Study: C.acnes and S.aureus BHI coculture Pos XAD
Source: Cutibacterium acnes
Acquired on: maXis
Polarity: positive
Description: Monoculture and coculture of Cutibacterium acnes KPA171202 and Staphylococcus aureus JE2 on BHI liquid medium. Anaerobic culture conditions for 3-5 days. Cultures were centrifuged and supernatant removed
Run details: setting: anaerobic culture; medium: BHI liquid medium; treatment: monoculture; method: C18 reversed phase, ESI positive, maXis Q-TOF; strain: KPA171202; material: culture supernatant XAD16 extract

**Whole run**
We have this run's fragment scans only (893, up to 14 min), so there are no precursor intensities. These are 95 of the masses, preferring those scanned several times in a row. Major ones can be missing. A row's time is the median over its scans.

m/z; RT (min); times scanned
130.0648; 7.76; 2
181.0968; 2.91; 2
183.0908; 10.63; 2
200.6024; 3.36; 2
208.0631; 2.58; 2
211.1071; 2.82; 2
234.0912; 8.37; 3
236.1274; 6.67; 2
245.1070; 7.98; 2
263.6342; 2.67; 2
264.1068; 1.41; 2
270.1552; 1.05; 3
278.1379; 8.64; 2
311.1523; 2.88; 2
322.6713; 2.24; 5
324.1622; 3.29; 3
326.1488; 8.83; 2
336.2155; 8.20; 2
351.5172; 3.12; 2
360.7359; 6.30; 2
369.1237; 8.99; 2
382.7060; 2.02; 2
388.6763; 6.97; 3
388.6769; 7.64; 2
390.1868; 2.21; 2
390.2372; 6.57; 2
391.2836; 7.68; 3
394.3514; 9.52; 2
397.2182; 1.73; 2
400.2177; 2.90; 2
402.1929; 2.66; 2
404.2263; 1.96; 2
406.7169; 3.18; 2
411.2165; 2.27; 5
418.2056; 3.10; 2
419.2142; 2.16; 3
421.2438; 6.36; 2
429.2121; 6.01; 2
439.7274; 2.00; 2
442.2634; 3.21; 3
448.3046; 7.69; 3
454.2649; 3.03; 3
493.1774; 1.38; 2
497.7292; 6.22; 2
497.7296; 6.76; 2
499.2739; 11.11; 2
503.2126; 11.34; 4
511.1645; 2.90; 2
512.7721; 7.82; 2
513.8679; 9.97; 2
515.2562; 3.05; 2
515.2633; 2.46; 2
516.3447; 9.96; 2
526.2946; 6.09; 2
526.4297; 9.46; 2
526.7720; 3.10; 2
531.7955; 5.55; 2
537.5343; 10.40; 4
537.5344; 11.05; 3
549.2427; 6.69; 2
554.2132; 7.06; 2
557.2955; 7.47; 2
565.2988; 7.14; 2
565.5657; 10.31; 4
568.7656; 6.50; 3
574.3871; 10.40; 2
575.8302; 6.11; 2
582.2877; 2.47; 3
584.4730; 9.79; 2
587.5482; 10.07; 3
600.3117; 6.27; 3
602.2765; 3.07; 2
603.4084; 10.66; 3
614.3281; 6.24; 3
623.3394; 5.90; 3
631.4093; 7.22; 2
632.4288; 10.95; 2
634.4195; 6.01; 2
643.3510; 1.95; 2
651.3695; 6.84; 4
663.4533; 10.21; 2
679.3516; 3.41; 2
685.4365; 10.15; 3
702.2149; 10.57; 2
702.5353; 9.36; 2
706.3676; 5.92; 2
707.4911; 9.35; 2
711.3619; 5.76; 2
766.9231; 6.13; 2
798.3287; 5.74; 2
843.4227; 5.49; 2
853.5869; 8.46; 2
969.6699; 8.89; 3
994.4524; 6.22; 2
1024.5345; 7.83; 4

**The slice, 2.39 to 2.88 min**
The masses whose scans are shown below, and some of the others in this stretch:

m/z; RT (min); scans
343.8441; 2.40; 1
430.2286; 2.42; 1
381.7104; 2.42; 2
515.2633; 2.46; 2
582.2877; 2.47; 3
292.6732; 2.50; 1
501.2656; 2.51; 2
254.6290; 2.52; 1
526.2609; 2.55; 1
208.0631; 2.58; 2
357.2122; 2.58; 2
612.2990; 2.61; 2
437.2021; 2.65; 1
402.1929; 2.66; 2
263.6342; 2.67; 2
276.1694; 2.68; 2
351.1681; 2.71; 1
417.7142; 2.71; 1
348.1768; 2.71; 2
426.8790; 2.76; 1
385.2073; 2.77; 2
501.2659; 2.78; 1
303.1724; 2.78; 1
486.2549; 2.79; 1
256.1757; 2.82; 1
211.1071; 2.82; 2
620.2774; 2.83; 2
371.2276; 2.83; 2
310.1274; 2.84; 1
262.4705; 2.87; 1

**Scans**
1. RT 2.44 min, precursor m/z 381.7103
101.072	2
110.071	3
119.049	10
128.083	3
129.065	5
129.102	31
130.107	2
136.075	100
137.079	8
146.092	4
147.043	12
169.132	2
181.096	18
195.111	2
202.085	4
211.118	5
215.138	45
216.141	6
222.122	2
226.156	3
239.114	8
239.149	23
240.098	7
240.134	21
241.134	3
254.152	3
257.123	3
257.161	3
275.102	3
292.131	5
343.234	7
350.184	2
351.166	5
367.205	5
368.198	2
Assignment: Low-mass fragments fit 136.075 C8H10NO+, 129.102 C6H13N2O+. Possible markers: 136.075 (tyrosine immonium). No confident formula. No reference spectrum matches.

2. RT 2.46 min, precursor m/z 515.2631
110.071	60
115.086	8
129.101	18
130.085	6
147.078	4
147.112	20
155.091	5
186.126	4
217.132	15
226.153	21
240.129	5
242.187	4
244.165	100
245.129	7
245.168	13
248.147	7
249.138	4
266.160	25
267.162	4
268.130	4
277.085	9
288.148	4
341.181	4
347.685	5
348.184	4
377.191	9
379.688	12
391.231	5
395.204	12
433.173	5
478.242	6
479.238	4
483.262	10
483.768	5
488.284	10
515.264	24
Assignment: Low-mass fragments fit 147.112 C6H15N2O2+, 115.086 C5H11N2O+, 110.071 C5H8N3+. Possible markers: 110.071 (histidine immonium). No confident formula. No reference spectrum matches.

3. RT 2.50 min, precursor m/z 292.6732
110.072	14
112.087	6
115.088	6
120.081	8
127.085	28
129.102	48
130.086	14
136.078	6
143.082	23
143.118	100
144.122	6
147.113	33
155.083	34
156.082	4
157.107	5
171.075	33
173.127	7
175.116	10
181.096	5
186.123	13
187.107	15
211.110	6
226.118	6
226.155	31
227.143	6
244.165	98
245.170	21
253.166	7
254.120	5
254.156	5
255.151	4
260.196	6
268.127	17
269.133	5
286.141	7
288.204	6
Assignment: No confident formula. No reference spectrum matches.

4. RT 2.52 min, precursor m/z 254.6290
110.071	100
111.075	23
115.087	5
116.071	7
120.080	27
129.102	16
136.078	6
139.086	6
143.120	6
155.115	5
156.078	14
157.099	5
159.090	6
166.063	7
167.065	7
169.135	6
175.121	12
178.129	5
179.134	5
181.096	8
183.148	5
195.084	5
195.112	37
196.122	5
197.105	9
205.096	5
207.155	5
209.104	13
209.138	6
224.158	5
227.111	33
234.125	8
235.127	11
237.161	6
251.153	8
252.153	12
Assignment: No confident formula. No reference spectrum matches.

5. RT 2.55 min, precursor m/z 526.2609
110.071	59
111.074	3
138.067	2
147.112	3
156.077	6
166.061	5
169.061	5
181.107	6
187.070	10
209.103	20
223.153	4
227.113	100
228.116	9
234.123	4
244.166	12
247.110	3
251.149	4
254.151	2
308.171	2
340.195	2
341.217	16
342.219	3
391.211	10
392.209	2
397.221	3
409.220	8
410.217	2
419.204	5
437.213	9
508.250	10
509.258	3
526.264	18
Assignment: Tentatively CC(C)CC(NC(=O)CNC(=O)C(N)CCC(=O)O)C(=O)NC(Cc1cnc[nH]1)C(=O)NC(C)C(=O)O or a related isomer (C22H35N7O8, [M+H]+). Likely class: Polypeptides.
Peaks:
- 110.071 = C5H8N3+
- 156.077 = C6H10N3O2+
- 166.061 = C7H8N3O2+
- 169.061 = C7H9N2O3+
- 181.107 = C7H17O5+
- 187.070 = C7H11N2O4+
- 209.103 = C9H13N4O2+
- 227.113 = C9H15N4O3+
- 437.213 = C19H29N6O6+ loss of C3H7NO2
- 508.250 = C22H34N7O7+ loss of H2O
Candidates for C22H35N7O8 [M+H]+, with the chance of each:
- CC(C)CC(NC(=O)CNC(=O)C(N)CCC(=O)O)C(=O)NC(Cc1cnc[nH]1)C(=O)NC(C)C(=O)O 0.24
- CCC(C)C(NC(=O)CNC(=O)C(N)CCC(=O)O)C(=O)NC(Cc1cnc[nH]1)C(=O)NC(C)C(=O)O (in silico) 0.03
- not listed 0.73

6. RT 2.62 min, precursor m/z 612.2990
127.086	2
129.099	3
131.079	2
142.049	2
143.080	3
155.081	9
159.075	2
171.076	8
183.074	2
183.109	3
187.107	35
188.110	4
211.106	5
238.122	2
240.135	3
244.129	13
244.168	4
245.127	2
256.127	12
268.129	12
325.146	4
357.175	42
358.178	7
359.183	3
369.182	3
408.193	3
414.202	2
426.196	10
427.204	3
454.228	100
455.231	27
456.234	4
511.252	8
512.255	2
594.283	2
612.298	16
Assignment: Best ion formula, uncertain: C26H42N7O10+.
Peaks:
- 155.081 = C7H11N2O2+
- 171.076 = C7H11N2O3+
- 187.107 = C8H15N2O3+
- 211.106 = C10H15N2O3+
- 256.127 = C9H16N6O3+•
- 268.129 = C12H18N3O4+
- 325.146 = C9H21N6O7+
- 426.196 = C18H28N5O7+ loss of C8H14N2O3
- 454.228 = C20H32N5O7+ loss of C6H10N2O3
- 612.298 = precursor

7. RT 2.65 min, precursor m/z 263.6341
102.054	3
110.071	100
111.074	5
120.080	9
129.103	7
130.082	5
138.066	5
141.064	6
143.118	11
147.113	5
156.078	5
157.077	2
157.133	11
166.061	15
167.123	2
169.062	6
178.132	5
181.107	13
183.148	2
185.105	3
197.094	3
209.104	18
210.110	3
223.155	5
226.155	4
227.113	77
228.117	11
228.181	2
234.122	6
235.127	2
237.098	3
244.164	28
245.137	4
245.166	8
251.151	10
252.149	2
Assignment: No confident formula. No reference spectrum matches.

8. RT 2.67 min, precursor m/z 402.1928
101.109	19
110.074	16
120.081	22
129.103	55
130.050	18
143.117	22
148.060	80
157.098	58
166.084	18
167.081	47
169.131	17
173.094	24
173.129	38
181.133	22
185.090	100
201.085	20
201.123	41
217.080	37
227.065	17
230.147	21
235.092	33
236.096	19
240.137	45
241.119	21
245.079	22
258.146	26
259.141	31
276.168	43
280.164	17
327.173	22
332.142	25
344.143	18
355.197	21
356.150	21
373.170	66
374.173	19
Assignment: Losses from the precursor: C2H6O to 356.150. Low-mass fragments fit 167.081 C8H11N2O2+, 148.060 C5H10NO4+, 143.117 C7H15N2O+. No confident formula. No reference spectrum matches.

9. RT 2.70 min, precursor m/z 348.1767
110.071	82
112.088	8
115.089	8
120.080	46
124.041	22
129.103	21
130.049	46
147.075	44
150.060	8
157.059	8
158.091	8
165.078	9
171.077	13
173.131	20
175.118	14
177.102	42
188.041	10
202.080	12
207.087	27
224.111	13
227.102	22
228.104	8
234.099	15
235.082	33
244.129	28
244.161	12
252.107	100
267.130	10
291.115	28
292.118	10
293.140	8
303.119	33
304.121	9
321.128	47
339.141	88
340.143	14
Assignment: Losses from the precursor: C2H7N to 303.119. Low-mass fragments fit 173.131 C13H17+, 147.075 C5H11N2O3+, 120.080 C8H10N+, 110.071 C5H8N3+. Possible markers: 120.080 (phenylalanine immonium), 110.071 (histidine immonium). No confident formula. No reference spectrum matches.

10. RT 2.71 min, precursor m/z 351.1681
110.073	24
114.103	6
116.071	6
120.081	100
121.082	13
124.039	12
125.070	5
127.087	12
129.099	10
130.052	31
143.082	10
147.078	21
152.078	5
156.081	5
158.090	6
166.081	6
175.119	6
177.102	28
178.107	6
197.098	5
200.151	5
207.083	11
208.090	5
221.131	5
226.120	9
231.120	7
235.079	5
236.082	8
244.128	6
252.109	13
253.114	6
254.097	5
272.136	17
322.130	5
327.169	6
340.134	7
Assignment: Low-mass fragments fit 127.087 C6H11N2O+, 124.039 C6H6NO2+, 120.081 C8H10N+. Possible markers: 120.081 (phenylalanine immonium). No confident formula. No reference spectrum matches.

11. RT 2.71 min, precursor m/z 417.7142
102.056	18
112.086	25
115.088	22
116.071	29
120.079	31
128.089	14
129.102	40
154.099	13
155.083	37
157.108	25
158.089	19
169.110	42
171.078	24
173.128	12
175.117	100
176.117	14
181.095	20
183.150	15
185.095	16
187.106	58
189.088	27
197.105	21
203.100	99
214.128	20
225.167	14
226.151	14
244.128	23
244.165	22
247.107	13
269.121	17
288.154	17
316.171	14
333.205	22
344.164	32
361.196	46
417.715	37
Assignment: Low-mass fragments fit 173.128 C8H17N2O2+, 157.108 C6H13N4O+, 129.102 C6H13N2O+. No confident formula. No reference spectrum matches.

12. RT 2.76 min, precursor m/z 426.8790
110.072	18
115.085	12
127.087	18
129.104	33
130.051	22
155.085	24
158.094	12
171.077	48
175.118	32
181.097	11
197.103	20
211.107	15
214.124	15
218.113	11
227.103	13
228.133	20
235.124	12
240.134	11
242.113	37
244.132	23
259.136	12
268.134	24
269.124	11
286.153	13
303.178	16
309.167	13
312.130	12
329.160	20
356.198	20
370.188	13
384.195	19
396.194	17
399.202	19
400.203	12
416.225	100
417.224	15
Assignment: Low-mass fragments fit 155.085 C12H11+. No confident formula. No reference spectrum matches.

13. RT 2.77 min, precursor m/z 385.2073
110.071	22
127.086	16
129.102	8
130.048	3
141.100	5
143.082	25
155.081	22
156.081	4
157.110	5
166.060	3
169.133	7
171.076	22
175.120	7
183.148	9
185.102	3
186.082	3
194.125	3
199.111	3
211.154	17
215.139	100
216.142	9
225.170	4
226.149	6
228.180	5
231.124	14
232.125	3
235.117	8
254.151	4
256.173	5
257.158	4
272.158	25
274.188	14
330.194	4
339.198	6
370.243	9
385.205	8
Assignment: Best ion formula, uncertain: C17H29N4O6+.
Peaks:
- 110.071 = C5H8N3+
- 127.086 = C6H11N2O+
- 129.102 = C6H13N2O+
- 143.082 = C6H11N2O2+
- 155.081 = C7H11N2O2+
- 169.133 = C9H17N2O+
- 171.076 = C7H11N2O3+
- 183.148 = C10H19N2O+
- 211.154 = C10H19N4O+ loss of C7H10O5
- 215.139 = C10H19N2O3+ loss of C7H10N2O3
- 231.124 = C14H17NO2+•
- 235.117 = C10H19O6+ loss of C7H10N4
- 385.205 = precursor

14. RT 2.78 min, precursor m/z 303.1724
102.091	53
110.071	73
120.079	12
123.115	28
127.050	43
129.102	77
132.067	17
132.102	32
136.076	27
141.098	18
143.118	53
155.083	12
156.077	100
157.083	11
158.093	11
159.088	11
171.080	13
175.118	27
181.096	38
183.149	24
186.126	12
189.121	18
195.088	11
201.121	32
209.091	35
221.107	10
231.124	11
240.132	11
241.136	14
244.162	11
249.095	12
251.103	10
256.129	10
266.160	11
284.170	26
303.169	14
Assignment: Low-mass fragments fit 132.102 C6H14NO2+, 127.050 C5H7N2O2+, 102.091 C5H12NO+. No confident formula. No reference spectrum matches.

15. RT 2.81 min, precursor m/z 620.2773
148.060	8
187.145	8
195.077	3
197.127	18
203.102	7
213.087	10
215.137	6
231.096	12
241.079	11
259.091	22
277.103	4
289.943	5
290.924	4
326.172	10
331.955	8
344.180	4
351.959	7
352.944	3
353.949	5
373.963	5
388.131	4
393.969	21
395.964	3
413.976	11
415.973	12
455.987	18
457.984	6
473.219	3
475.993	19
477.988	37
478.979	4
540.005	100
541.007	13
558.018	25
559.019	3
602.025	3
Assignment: C25H42N5O13+; most likely C25H41N5O13 as [M+H]+. No structure assigned. Much of the strong signal is not assigned to this ion.

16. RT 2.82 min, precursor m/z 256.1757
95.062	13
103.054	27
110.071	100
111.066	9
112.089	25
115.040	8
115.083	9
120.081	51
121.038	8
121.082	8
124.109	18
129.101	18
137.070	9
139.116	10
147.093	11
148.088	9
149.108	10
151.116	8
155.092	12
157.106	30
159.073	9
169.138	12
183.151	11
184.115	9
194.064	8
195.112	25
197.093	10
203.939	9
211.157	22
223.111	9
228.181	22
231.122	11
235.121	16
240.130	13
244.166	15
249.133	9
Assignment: Losses from the precursor: CO to 228.181. Low-mass fragments fit 137.070 C7H9N2O+, 129.101 C6H13N2O+, 111.066 C4H7N4+, 110.071 C5H8N3+. Possible markers: 110.071 (histidine immonium). Tentative formulas, best first: C11H22N5O2+ 0.23. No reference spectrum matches.

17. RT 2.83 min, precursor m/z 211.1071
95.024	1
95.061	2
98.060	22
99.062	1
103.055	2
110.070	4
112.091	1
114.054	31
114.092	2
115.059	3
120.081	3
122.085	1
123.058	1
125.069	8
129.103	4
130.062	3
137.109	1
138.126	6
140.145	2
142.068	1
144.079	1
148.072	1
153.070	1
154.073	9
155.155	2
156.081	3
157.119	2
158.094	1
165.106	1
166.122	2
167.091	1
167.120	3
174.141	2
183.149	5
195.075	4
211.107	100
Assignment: C10H15N2O3+; most likely C10H14N2O3 as [M+H]+. No structure assigned. This scan alone may not settle the call.
Peaks:
- 95.061 = C5H7N2+ loss of C5H8O3
- 98.060 = C5H8NO+ loss of C5H7NO2
- 114.054 = C5H8NO2+ loss of C5H7NO
- 114.092 = C6H12NO+ loss of C4H3NO2
- 120.081 = C8H10N+ loss of C2H5NO3
- 154.073 = C7H10N2O2+•
- 195.075 = C9H11N2O3+ loss of CH4
- 211.107 = precursor

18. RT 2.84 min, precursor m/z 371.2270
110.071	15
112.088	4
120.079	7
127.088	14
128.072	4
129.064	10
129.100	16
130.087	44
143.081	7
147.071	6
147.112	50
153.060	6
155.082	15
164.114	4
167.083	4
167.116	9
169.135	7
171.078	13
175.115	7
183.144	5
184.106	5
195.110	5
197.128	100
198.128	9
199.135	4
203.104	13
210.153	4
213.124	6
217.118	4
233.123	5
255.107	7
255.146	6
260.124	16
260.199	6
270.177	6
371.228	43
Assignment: Low-mass fragments fit 147.112 C6H15N2O2+, 143.081 C6H11N2O2+, 110.071 C5H8N3+. No confident formula. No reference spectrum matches.

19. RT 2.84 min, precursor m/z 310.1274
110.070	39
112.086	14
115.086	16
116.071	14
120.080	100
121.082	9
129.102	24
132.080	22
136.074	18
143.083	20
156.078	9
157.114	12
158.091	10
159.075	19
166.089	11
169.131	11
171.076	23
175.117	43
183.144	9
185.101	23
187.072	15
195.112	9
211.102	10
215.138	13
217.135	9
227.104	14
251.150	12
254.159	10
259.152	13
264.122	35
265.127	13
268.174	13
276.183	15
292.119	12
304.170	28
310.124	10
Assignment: Best ion formula, uncertain: C15H20NO6+. This scan alone may not settle the call. Much of the strong signal is not assigned to this ion.

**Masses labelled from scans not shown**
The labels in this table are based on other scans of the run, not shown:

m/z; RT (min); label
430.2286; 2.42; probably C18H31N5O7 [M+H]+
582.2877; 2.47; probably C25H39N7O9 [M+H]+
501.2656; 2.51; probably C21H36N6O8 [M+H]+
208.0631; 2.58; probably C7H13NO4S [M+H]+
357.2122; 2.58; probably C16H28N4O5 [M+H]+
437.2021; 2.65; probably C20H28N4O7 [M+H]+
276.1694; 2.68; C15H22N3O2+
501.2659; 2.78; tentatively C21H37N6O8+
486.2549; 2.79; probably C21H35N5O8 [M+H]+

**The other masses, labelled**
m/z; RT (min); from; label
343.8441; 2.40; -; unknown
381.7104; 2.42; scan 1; unknown
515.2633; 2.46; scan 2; unknown
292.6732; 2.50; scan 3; unknown
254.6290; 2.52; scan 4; unknown
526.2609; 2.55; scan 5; tentatively CC(C)CC(NC(=O)CNC(=O)C(N)CCC(=O)O)C(=O)NC(Cc1cnc[nH]1)C(=O)NC(C)C(=O)O or an isomer, C22H35N7O8 [M+H]+
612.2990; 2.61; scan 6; tentatively C26H42N7O10+
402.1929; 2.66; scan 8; unknown
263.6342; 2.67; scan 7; unknown
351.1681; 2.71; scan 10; unknown
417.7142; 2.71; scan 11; unknown
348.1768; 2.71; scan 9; unknown
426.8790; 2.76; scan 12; unknown
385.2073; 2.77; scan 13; tentatively C17H29N4O6+
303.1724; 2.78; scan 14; unknown
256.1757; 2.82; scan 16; unknown
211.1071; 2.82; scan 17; probably C10H14N2O3 [M+H]+
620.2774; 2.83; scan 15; probably C25H41N5O13 [M+H]+ (the spectrum may be mixed)
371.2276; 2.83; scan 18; unknown
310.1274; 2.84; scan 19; tentatively C15H20NO6+ (the spectrum may be mixed)
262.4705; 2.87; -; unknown